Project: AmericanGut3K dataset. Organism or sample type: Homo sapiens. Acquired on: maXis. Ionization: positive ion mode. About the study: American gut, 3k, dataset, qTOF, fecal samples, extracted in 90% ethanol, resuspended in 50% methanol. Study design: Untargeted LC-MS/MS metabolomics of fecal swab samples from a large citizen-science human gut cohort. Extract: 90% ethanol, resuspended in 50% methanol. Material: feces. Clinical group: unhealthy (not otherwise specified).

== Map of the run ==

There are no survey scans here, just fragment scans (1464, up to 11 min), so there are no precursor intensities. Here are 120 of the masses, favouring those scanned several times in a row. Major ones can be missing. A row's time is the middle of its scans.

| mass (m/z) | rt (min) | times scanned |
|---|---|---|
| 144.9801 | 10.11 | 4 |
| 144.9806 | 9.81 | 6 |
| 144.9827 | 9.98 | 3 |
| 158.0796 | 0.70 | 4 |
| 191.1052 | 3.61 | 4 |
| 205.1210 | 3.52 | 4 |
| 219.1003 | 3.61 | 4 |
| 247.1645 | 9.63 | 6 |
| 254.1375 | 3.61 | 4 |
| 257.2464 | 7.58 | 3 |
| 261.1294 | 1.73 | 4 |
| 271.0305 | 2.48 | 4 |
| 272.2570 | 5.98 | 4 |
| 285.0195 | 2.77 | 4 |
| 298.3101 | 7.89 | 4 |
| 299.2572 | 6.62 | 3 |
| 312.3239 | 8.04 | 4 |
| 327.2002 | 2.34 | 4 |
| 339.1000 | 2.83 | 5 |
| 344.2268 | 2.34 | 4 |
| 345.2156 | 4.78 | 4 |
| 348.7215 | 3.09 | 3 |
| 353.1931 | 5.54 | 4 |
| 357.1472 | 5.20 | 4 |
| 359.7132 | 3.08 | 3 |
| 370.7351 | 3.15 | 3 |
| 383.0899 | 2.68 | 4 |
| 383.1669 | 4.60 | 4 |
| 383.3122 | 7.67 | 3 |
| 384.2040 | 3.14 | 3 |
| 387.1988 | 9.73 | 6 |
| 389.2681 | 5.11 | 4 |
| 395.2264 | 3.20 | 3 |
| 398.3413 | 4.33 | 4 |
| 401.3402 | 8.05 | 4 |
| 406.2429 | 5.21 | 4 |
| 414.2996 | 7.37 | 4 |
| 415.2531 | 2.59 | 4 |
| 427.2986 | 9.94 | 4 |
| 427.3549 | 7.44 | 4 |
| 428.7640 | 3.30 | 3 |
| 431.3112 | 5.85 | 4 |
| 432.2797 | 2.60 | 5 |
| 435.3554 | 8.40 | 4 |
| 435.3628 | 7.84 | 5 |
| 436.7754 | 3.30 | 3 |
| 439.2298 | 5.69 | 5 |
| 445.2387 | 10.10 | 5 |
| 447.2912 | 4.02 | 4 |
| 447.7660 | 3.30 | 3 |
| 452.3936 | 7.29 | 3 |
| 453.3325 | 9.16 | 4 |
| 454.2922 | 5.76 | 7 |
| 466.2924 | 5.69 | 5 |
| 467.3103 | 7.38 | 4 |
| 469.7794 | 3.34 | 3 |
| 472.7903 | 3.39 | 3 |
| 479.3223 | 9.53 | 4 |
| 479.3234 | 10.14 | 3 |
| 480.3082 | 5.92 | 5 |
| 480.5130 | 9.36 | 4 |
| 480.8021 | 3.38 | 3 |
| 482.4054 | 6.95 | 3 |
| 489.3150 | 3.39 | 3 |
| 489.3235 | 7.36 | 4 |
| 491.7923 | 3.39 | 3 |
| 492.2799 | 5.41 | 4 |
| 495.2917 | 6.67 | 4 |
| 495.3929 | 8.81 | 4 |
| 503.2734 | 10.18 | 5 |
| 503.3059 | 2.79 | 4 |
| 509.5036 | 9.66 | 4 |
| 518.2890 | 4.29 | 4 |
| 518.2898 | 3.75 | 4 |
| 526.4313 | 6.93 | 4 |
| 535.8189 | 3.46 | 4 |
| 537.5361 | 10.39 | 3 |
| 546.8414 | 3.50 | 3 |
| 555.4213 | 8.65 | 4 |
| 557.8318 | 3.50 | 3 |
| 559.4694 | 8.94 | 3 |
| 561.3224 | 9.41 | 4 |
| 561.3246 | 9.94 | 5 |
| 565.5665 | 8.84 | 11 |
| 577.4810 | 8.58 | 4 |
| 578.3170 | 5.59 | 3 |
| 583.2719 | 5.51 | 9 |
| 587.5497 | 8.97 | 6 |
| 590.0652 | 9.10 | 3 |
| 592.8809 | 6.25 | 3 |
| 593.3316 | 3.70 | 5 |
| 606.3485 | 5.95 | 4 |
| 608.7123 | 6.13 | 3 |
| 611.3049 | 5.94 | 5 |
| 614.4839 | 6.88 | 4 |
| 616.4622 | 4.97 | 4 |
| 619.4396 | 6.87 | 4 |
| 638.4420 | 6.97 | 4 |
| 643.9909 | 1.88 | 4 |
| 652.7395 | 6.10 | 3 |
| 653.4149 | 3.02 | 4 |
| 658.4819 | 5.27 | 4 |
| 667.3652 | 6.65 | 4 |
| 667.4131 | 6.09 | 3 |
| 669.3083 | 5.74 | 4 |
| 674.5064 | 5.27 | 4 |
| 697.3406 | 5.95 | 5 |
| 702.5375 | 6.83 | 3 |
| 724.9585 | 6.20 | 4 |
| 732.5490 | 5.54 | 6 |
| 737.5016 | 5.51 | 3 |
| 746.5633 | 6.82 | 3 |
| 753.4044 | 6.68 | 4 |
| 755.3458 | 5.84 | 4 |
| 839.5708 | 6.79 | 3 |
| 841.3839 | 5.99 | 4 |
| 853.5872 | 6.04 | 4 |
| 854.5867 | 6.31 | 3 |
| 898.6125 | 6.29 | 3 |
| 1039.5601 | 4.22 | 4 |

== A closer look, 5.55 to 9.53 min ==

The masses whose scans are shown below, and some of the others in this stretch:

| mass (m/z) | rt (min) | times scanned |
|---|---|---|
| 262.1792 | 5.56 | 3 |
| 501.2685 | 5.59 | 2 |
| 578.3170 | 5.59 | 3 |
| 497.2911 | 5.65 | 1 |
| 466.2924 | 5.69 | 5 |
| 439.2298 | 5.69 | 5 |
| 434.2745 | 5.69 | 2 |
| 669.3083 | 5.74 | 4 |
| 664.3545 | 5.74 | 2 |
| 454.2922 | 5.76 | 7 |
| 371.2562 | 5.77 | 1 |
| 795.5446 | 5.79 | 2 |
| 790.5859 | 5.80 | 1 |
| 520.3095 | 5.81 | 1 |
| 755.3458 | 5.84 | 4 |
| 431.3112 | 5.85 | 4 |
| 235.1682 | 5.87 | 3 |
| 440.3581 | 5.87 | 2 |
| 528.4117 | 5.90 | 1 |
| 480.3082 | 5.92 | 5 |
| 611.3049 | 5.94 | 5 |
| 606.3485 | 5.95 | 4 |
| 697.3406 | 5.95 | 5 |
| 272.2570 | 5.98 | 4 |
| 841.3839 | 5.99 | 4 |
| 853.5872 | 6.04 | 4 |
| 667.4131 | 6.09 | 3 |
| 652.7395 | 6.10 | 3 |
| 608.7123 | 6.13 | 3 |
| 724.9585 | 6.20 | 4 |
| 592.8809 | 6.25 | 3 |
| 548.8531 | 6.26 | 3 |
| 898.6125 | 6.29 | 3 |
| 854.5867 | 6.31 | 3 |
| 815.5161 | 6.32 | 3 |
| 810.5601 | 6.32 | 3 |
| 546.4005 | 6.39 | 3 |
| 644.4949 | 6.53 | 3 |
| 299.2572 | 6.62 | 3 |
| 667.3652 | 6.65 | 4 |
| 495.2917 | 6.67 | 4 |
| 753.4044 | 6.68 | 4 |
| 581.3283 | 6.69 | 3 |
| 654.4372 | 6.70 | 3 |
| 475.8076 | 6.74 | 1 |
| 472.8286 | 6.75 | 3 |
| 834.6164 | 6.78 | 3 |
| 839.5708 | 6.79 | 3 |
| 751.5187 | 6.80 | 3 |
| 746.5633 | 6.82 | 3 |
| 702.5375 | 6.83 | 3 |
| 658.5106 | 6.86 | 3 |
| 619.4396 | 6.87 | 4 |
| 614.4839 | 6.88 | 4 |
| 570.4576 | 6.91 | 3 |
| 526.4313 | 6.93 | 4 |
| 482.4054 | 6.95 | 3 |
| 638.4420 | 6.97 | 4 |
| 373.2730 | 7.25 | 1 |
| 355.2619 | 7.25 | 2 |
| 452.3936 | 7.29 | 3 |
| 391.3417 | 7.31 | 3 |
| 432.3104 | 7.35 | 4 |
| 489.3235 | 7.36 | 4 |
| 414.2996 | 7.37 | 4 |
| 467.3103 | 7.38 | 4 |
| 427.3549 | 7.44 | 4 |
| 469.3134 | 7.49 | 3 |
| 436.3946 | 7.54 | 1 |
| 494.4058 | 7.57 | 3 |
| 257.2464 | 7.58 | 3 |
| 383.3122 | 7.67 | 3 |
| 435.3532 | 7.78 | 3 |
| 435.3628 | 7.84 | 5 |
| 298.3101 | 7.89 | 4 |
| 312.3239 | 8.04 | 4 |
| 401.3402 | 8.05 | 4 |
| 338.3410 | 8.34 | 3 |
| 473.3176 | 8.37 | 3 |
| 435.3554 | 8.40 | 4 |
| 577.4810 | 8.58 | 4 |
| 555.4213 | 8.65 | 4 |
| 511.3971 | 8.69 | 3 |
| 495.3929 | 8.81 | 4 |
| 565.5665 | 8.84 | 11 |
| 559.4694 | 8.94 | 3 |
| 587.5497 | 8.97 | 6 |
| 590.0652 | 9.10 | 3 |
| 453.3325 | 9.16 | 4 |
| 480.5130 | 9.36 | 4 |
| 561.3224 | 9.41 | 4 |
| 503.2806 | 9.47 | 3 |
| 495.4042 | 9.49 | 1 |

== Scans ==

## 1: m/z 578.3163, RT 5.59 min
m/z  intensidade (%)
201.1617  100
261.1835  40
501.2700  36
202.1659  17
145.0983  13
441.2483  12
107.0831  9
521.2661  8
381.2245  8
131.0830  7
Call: Tentative composition C27H48NO12+. A better scan would help confirm this. Much of the strong signal is not assigned to this ion.

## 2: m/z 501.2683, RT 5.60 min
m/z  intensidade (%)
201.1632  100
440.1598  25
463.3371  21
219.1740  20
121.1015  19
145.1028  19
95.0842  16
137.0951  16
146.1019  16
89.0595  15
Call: Fragment formulas: 219.1740 C15H23O+, 201.1632 C15H21+, 137.0951 C9H13O+, 121.1015 C9H13+, 89.0595 C4H9O2+. Tentative composition C25H41O10+. Much of the strong signal is not assigned to this ion.

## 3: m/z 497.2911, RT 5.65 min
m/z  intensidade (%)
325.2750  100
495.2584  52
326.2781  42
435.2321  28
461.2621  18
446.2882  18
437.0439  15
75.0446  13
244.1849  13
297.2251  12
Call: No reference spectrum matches. No formula scored well. Small ions: 75.0446 C3H7O2+.

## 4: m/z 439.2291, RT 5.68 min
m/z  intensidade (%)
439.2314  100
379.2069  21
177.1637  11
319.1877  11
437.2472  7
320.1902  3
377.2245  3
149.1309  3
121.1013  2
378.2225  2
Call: The ion is C21H36NaO8+. A better scan would help confirm this. Confidence 0.92.

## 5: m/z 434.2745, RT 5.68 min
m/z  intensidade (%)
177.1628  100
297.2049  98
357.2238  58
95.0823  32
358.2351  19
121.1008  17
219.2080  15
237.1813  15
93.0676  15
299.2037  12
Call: Ion C21H40NO8+, likely [M+NH4]+ of C21H36O8; structure open. A better scan would help confirm this. Confidence 0.91.
Structure candidates for C21H36O8 [M+NH4]+, most likely first: 18% [7-acetyloxy-4,4-bis(3-acetyloxypropyl)heptyl] acetate, CC(=O)OCCCC(CCCOC(C)=O)(CCCOC(C)=O)CCCOC(C)=O; 3% [(2S,3S,4R)-2,3,4-triacetyloxytridecyl] acetate, CCCCCCCCCC(OC(C)=O)C(OC(C)=O)C(COC(C)=O)OC(C)=O; 79% not listed

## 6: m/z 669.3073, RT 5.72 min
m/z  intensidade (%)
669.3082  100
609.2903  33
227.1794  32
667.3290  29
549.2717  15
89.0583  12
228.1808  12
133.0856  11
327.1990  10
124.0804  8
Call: Tentative composition C31H50NaO14+. A better scan would help confirm this. Confidence 0.79.

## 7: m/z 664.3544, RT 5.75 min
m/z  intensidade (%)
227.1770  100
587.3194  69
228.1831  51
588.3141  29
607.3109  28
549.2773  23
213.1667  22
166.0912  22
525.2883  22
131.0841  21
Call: Tentative composition C31H54NO14+. This ion alone may not settle the call.

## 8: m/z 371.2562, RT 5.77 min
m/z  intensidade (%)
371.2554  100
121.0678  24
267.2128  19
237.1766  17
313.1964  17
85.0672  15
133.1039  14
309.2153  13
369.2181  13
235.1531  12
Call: The ion is C24H35O3+. A better scan would help confirm this.

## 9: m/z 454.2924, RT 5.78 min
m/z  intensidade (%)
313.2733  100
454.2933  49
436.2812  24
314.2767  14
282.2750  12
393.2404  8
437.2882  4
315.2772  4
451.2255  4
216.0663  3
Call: Level 3: LPE 16:0 | C21H44NO7P | [M+H]+.

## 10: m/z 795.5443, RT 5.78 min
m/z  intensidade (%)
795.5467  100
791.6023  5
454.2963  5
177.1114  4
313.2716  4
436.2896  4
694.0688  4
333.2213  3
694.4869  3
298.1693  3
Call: Tentative composition C39H80NaO14+. This ion alone may not settle the call.

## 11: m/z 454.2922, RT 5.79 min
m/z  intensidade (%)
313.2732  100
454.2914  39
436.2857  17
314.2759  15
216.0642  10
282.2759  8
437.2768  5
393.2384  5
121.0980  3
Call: Fragments are those of a lysophosphatidylethanolamine. Mass fits LPE 16:0, C21H44NO7P, as [M+H]+.

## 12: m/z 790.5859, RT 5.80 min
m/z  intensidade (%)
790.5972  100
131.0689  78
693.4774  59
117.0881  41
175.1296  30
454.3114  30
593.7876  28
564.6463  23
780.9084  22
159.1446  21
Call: Tentative composition C39H84NO14+. A better scan would help confirm this. Much of the strong signal is not assigned to this ion.

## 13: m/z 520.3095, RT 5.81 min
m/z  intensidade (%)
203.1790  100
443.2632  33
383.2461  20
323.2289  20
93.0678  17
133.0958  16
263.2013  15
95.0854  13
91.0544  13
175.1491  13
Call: The ion is C25H46NO10+. A better scan would help confirm this. Confidence 0.92.

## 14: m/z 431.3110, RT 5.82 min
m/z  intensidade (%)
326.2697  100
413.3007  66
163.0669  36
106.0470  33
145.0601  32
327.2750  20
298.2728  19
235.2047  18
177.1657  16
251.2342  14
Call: Ion C22H43N2O6+, likely [M+H]+ of C22H42N2O6; structure open. Confidence 0.92. Class: Carboxylic acids and derivatives.
Structure candidates for C22H42N2O6 [M+H]+, most likely first: 46% N-3-hydroxy-13-methyl-hexadecanoyl glycyl-serine, CC(C)CCCCCCCCCCCC(O)CC(=O)NCC(=O)NC(CO)C(=O)O; 4% CCCCCCCCCCCCCCC(O)CC(=O)NCC(=O)NC(CO)C(=O)O (in silico); 50% not listed

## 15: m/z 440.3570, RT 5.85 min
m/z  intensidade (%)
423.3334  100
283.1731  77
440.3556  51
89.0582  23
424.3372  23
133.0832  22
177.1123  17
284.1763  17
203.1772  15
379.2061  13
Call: Ion C22H50NO7+, likely [M+NH4]+ of C22H46O7; structure open. Confidence 0.92. Class: Organooxygen compounds. A better scan would help confirm this.
Structure candidates for C22H46O7 [M+NH4]+, most likely first: 37% CCCCCCCCCCOCCOCCOCCOCCOCCOCCO; 4% CCCCCCCCC(C)OCCOCCOCCOCCOCCOCCO (in silico); 4% CCCCCC(CCC)COCCOCCOCCOCCOCCOCCO; 55% not listed

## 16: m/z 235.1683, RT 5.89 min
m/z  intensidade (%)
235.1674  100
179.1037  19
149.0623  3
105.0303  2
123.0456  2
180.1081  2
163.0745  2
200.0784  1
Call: The ion is C15H23O2+. A better scan would help confirm this.

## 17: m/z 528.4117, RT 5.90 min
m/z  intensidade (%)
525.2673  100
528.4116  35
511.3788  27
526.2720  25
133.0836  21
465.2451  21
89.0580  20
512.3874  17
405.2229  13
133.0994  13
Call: The ion is C26H58NO9+. A better scan would help confirm this. Much of the strong signal is not assigned to this ion.

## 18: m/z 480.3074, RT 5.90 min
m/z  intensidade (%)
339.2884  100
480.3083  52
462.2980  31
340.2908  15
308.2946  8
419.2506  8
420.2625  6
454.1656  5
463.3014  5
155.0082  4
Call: Fragments: 462.2980 C23H45NO6P+, 339.2884 C21H39O3+, 308.2946 C20H38NO+. Lipid: LPE 18:1 (C23H46NO7P, [M+H]+). The chain is known only by its carbons and double bonds.

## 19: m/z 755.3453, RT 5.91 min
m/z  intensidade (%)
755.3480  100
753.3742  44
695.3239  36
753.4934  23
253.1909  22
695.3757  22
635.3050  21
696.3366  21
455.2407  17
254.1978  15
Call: Tentative composition C35H56NaO16+. This ion alone may not settle the call.

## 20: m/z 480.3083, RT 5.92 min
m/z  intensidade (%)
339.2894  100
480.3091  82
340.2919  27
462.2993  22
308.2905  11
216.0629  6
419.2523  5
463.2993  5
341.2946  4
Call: Level 3: LPE 18:1 | C23H46NO7P | [M+H]+. The chain is known only by its carbons and double bonds.

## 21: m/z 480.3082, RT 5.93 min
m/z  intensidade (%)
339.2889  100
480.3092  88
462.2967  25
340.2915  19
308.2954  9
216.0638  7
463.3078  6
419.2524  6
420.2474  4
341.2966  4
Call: [M+H]+ of LPE 18:1, C23H46NO7P (rule-based lipid annotation). The chain is known only by its carbons and double bonds.

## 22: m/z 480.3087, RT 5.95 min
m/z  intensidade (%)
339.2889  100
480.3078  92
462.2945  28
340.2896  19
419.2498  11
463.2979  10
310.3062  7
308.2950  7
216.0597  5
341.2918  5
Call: Peaks explained: 462.2945 C23H45NO6P+, 339.2889 C21H39O3+, 308.2950 C20H38NO+. LPE 18:1, C23H46NO7P, [M+H]+; lysophosphatidylethanolamine by its class-specific fragments.

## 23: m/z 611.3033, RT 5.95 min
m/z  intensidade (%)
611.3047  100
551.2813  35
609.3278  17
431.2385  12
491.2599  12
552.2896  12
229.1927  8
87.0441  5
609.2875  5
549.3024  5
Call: Tentative composition C29H48NaO12+. Confidence 0.58.

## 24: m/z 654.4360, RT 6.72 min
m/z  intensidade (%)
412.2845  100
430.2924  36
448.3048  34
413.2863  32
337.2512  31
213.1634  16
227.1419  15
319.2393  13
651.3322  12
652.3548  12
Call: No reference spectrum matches. Candidate ion formulas, none certain: C39H60NO7+, score 0.20.

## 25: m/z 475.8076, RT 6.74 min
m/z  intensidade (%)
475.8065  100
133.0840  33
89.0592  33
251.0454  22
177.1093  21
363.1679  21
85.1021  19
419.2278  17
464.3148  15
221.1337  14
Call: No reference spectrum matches. No formula scored well. Small ions: 89.0592 C4H9O2+. Possible markers: 89.0592 (polyethylene glycol unit).

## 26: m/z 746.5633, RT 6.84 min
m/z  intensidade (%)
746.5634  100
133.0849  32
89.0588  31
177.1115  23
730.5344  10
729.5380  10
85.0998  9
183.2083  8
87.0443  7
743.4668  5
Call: Ion C37H80NO13+, likely [M+NH4]+ of C37H76O13; structure open. Confidence 0.91. Class: Organooxygen compounds.
Structure candidates for C37H76O13 [M+NH4]+, most likely first: 34% CCCCCCCCCCCCCOCCOCCOCCOCCOCCOCCOCCOCCOCCOCCOCCOCCO; 6% CC(C)CCCCCCCCCCOCCOCCOCCOCCOCCOCCOCCOCCOCCOCCOCCOCCO; 60% not listed

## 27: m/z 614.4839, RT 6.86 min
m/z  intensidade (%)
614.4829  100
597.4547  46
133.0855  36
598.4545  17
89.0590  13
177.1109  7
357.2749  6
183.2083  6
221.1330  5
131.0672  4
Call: The ion is C31H68NO10+. Confidence 0.98. Class: Organooxygen compounds.

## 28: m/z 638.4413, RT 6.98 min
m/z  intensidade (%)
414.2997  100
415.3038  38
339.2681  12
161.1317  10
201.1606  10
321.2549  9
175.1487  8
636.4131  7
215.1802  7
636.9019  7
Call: Ion C39H60NO6+, likely [M+H]+ of C39H59NO6; structure open. Confidence 0.73.
Structure candidates for C39H59NO6 [M+H]+, most likely first: 14% CC(C)Cc1ccc(C(C)C(=O)OC2CCC3(C)C(C2)CC(O)C2C3CCC3(C)C(C(C)CCC(=O)NCC(=O)O)CCC23)cc1 (in silico); 4% CC(C)Cc1ccc(C(C)C(=O)OC2CC3CC(O)CCC3(C)C3CCC4(C)C(C(C)CCC(=O)NCC(=O)O)CCC4C23)cc1 (in silico); 82% not listed

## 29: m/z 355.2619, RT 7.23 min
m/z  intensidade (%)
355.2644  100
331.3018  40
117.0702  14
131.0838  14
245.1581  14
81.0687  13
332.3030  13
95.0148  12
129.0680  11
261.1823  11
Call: Tentative composition C24H35O2+. A better scan would help confirm this.

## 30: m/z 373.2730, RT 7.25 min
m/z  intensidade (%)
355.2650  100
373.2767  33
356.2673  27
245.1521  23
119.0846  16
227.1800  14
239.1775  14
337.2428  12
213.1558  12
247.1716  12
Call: The ion is C24H37O3+. A better scan would help confirm this.

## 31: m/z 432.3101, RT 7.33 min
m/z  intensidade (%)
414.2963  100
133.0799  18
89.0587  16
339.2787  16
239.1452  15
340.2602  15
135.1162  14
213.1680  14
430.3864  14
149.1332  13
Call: The ion is C26H42NO4+. A better scan would help confirm this.

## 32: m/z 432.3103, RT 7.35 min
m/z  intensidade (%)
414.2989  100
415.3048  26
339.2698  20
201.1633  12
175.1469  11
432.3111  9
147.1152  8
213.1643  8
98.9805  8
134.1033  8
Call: Peaks explained: 414.2989 C26H40NO3+, 213.1643 C16H21+, 201.1633 C15H21+, 175.1469 C13H19+. The ion is C26H42NO4+. Confidence 1.00.

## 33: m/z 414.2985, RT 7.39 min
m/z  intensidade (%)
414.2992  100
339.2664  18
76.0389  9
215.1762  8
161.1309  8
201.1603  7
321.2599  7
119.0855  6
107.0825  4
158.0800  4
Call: The ion is C26H40NO3+. A better scan would help confirm this.

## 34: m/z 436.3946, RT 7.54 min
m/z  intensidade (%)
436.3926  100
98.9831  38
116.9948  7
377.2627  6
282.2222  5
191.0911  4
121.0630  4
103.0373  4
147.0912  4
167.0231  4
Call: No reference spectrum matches. No formula scored well. Small ions: 147.0912 C9H11N2+.

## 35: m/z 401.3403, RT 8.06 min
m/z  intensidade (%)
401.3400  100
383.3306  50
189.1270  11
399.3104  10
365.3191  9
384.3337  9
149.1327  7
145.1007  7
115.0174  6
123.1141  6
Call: The ion is C27H45O2+. Confidence 0.99. Class: Steroids and steroid derivatives.
Structure candidates for C27H44O2 [M+H]+, most likely first: 32% alfacalcidol, C=C1C(=CC=C2CCCC3(C)C2CCC3C(C)CCCC(C)C)CC(O)CC1O; 7% cholesta-5,7-dien-3beta,24S-diol, CC(C)C(O)CCC(C)C1CCC2C3=CC=C4CC(O)CCC4(C)C3CCC21C; 6% 7-Dehydrocholesterol 5,6-oxide, CC(C)CCCC(C)C1CCC2C3=CC4OC45CC(O)CCC5(C)C3CCC21C; 5% 20S-hydroxycholecalciferol, C=C1CCC(O)CC1=CC=C1CCCC2(C)C1CCC2C(C)(O)CCCC(C)C; 50% not listed

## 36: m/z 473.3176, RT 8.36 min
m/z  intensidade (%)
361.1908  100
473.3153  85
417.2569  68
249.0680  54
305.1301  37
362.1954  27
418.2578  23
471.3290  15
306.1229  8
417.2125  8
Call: Fragment formulas: 417.2569 C25H38O3P+, 361.1908 C21H30O3P+, 305.1301 C17H22O3P+. Ion C29H46O3P+, likely [M+H]+ of C29H45O3P; structure open. Confidence 0.91. Class: Benzene and substituted derivatives.
Structure candidates for C29H45O3P [M+H]+, most likely first: 25% CC(C)(C)c1ccc(OP(C)(=O)Oc2ccc(C(C)(C)C)cc2C(C)(C)C)c(C(C)(C)C)c1; 14% bis(2,4-ditert-butylphenyl) methyl phosphite, COP(Oc1ccc(C(C)(C)C)cc1C(C)(C)C)Oc1ccc(C(C)(C)C)cc1C(C)(C)C; 11% Cc1cc(C(C)(C)C)c(OP(O)Oc2ccc(C(C)(C)C)cc2C(C)(C)C)c(C(C)(C)C)c1; 50% not listed

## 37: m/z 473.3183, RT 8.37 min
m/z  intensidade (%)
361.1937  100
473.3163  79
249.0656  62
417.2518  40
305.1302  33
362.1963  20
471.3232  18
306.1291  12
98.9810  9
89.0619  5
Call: Fragment formulas: 361.1937 C21H30O3P+, 249.0656 C13H14O3P+. Ion C29H46O3P+, likely [M+H]+ of C29H45O3P; structure open. Confidence 0.91. Class: Benzene and substituted derivatives.
Structure candidates for C29H45O3P [M+H]+, most likely first: 25% CC(C)(C)c1ccc(OP(C)(=O)Oc2ccc(C(C)(C)C)cc2C(C)(C)C)c(C(C)(C)C)c1; 14% bis(2,4-ditert-butylphenyl) methyl phosphite, COP(Oc1ccc(C(C)(C)C)cc1C(C)(C)C)Oc1ccc(C(C)(C)C)cc1C(C)(C)C; 11% Cc1cc(C(C)(C)C)c(OP(O)Oc2ccc(C(C)(C)C)cc2C(C)(C)C)c(C(C)(C)C)c1; 50% not listed

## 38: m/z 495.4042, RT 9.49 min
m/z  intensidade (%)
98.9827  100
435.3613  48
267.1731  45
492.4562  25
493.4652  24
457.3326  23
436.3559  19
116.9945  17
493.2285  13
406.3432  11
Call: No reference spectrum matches. No formula scored well.

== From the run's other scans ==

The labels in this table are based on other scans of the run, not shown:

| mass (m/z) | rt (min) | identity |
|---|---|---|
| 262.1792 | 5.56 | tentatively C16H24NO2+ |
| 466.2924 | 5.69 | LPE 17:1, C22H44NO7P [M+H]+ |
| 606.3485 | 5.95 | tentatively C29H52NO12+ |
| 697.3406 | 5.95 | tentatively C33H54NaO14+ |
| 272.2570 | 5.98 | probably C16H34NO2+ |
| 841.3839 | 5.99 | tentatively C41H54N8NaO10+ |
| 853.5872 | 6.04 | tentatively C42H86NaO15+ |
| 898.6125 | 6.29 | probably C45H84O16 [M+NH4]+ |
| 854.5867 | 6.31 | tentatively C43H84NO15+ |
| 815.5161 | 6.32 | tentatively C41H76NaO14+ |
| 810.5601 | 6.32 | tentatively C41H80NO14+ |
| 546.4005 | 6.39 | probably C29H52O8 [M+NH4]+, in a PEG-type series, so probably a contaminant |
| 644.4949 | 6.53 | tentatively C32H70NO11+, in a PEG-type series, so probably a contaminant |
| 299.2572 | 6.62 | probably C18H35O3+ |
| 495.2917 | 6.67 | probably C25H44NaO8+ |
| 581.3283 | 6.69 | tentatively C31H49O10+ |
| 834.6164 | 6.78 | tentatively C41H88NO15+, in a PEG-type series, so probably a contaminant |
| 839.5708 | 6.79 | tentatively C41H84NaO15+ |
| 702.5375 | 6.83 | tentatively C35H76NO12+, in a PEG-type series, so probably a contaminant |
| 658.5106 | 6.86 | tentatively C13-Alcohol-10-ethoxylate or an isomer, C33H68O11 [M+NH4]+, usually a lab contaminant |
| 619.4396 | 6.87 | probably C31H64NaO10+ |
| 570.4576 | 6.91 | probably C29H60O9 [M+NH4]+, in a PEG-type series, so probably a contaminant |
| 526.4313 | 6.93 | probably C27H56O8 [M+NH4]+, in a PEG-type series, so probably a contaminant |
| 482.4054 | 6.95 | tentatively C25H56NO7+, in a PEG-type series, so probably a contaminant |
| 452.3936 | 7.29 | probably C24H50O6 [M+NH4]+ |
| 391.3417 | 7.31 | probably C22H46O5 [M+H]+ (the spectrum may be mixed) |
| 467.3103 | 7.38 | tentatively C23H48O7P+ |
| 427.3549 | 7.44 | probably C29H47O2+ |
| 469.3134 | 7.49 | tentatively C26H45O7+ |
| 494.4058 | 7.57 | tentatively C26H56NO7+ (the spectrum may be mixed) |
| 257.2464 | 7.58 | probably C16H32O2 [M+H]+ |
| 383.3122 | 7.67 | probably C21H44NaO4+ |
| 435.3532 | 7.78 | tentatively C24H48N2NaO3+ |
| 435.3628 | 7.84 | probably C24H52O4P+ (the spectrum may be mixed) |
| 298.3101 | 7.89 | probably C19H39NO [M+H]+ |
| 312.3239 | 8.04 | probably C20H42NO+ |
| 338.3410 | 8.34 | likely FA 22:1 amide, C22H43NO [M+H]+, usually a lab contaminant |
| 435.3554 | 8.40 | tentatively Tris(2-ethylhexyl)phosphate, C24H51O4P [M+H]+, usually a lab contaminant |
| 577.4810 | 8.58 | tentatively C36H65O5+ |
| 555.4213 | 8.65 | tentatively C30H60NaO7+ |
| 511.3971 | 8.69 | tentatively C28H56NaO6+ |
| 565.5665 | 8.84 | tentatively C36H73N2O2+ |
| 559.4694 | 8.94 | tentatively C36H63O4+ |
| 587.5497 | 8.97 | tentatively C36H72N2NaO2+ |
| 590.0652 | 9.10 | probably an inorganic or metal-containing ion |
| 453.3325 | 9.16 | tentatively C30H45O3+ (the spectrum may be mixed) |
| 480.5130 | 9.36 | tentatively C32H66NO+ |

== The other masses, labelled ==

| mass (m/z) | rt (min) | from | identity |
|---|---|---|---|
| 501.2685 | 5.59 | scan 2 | tentatively C25H41O10+ (the spectrum may be mixed) |
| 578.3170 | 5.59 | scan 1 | tentatively C27H48NO12+ (the spectrum may be mixed) |
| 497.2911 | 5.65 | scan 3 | unknown |
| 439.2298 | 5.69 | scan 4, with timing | probably [M+Na]+ of the molecule that gives 434.2745 (C21H36O8) |
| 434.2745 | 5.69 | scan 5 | probably C21H36O8 [M+NH4]+ |
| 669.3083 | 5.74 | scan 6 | tentatively C31H50NaO14+ |
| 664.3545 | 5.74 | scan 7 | tentatively C31H54NO14+ |
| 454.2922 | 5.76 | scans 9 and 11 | LPE 16:0, C21H44NO7P [M+H]+ |
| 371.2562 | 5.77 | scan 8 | probably C24H35O3+ |
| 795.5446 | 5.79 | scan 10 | tentatively C39H80NaO14+ |
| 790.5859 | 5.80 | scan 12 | tentatively C39H84NO14+ (the spectrum may be mixed) |
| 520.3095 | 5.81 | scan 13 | probably C25H46NO10+ |
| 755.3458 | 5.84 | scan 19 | tentatively C35H56NaO16+ |
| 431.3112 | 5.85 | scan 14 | probably C22H42N2O6 [M+H]+ |
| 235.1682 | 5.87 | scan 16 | probably C15H23O2+ |
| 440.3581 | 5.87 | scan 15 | probably C22H46O7 [M+NH4]+ |
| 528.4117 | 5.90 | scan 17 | probably C26H58NO9+ (the spectrum may be mixed) |
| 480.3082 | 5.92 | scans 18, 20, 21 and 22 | LPE 18:1, C23H46NO7P [M+H]+ |
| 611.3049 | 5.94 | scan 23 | tentatively C29H48NaO12+ |
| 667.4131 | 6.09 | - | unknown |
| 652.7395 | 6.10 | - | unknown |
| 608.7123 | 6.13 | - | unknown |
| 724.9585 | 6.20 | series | likely an ethoxylated polymer, one of a series with steps of C2H4O |
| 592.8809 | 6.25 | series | likely an ethoxylated polymer, one of a series with steps of C2H4O |
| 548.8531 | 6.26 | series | likely an ethoxylated polymer, one of a series with steps of C2H4O |
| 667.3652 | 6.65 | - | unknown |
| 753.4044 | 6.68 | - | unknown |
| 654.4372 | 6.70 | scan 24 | unknown |
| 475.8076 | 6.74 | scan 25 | unknown |
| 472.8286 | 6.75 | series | likely an ethoxylated polymer, one of a series with steps of C2H4O |
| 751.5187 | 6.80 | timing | probably [M+Na]+ of the molecule that gives 746.5633 (C37H76O13), in a PEG-type series, so probably a contaminant |
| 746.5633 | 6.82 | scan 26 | probably C37H76O13 [M+NH4]+, in a PEG-type series, so probably a contaminant |
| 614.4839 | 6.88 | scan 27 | C31H68NO10+, in a PEG-type series, so probably a contaminant |
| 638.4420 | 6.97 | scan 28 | probably C39H59NO6 [M+H]+ |
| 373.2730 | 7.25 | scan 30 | probably C24H37O3+ |
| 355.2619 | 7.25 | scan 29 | tentatively C24H35O2+ |
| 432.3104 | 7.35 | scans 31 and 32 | probably C26H42NO4+ |
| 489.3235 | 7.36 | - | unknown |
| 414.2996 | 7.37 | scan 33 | probably C26H40NO3+ |
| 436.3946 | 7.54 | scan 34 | unknown |
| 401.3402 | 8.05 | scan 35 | C27H45O2+ |
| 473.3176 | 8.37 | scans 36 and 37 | probably C29H45O3P [M+H]+ |
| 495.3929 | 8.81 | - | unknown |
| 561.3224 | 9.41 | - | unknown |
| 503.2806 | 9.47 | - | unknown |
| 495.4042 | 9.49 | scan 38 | unknown |

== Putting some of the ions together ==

- At 5.69 min, 2 masses probably come from one molecule, C21H36O8: 434.2745 [M+NH4]+ and 439.2298 [M+Na]+.
- At 6.82 min, 2 masses probably come from one molecule, C37H76O13, in a PEG-type series, so probably a contaminant: 746.5633 [M+NH4]+ and 751.5187 [M+Na]+.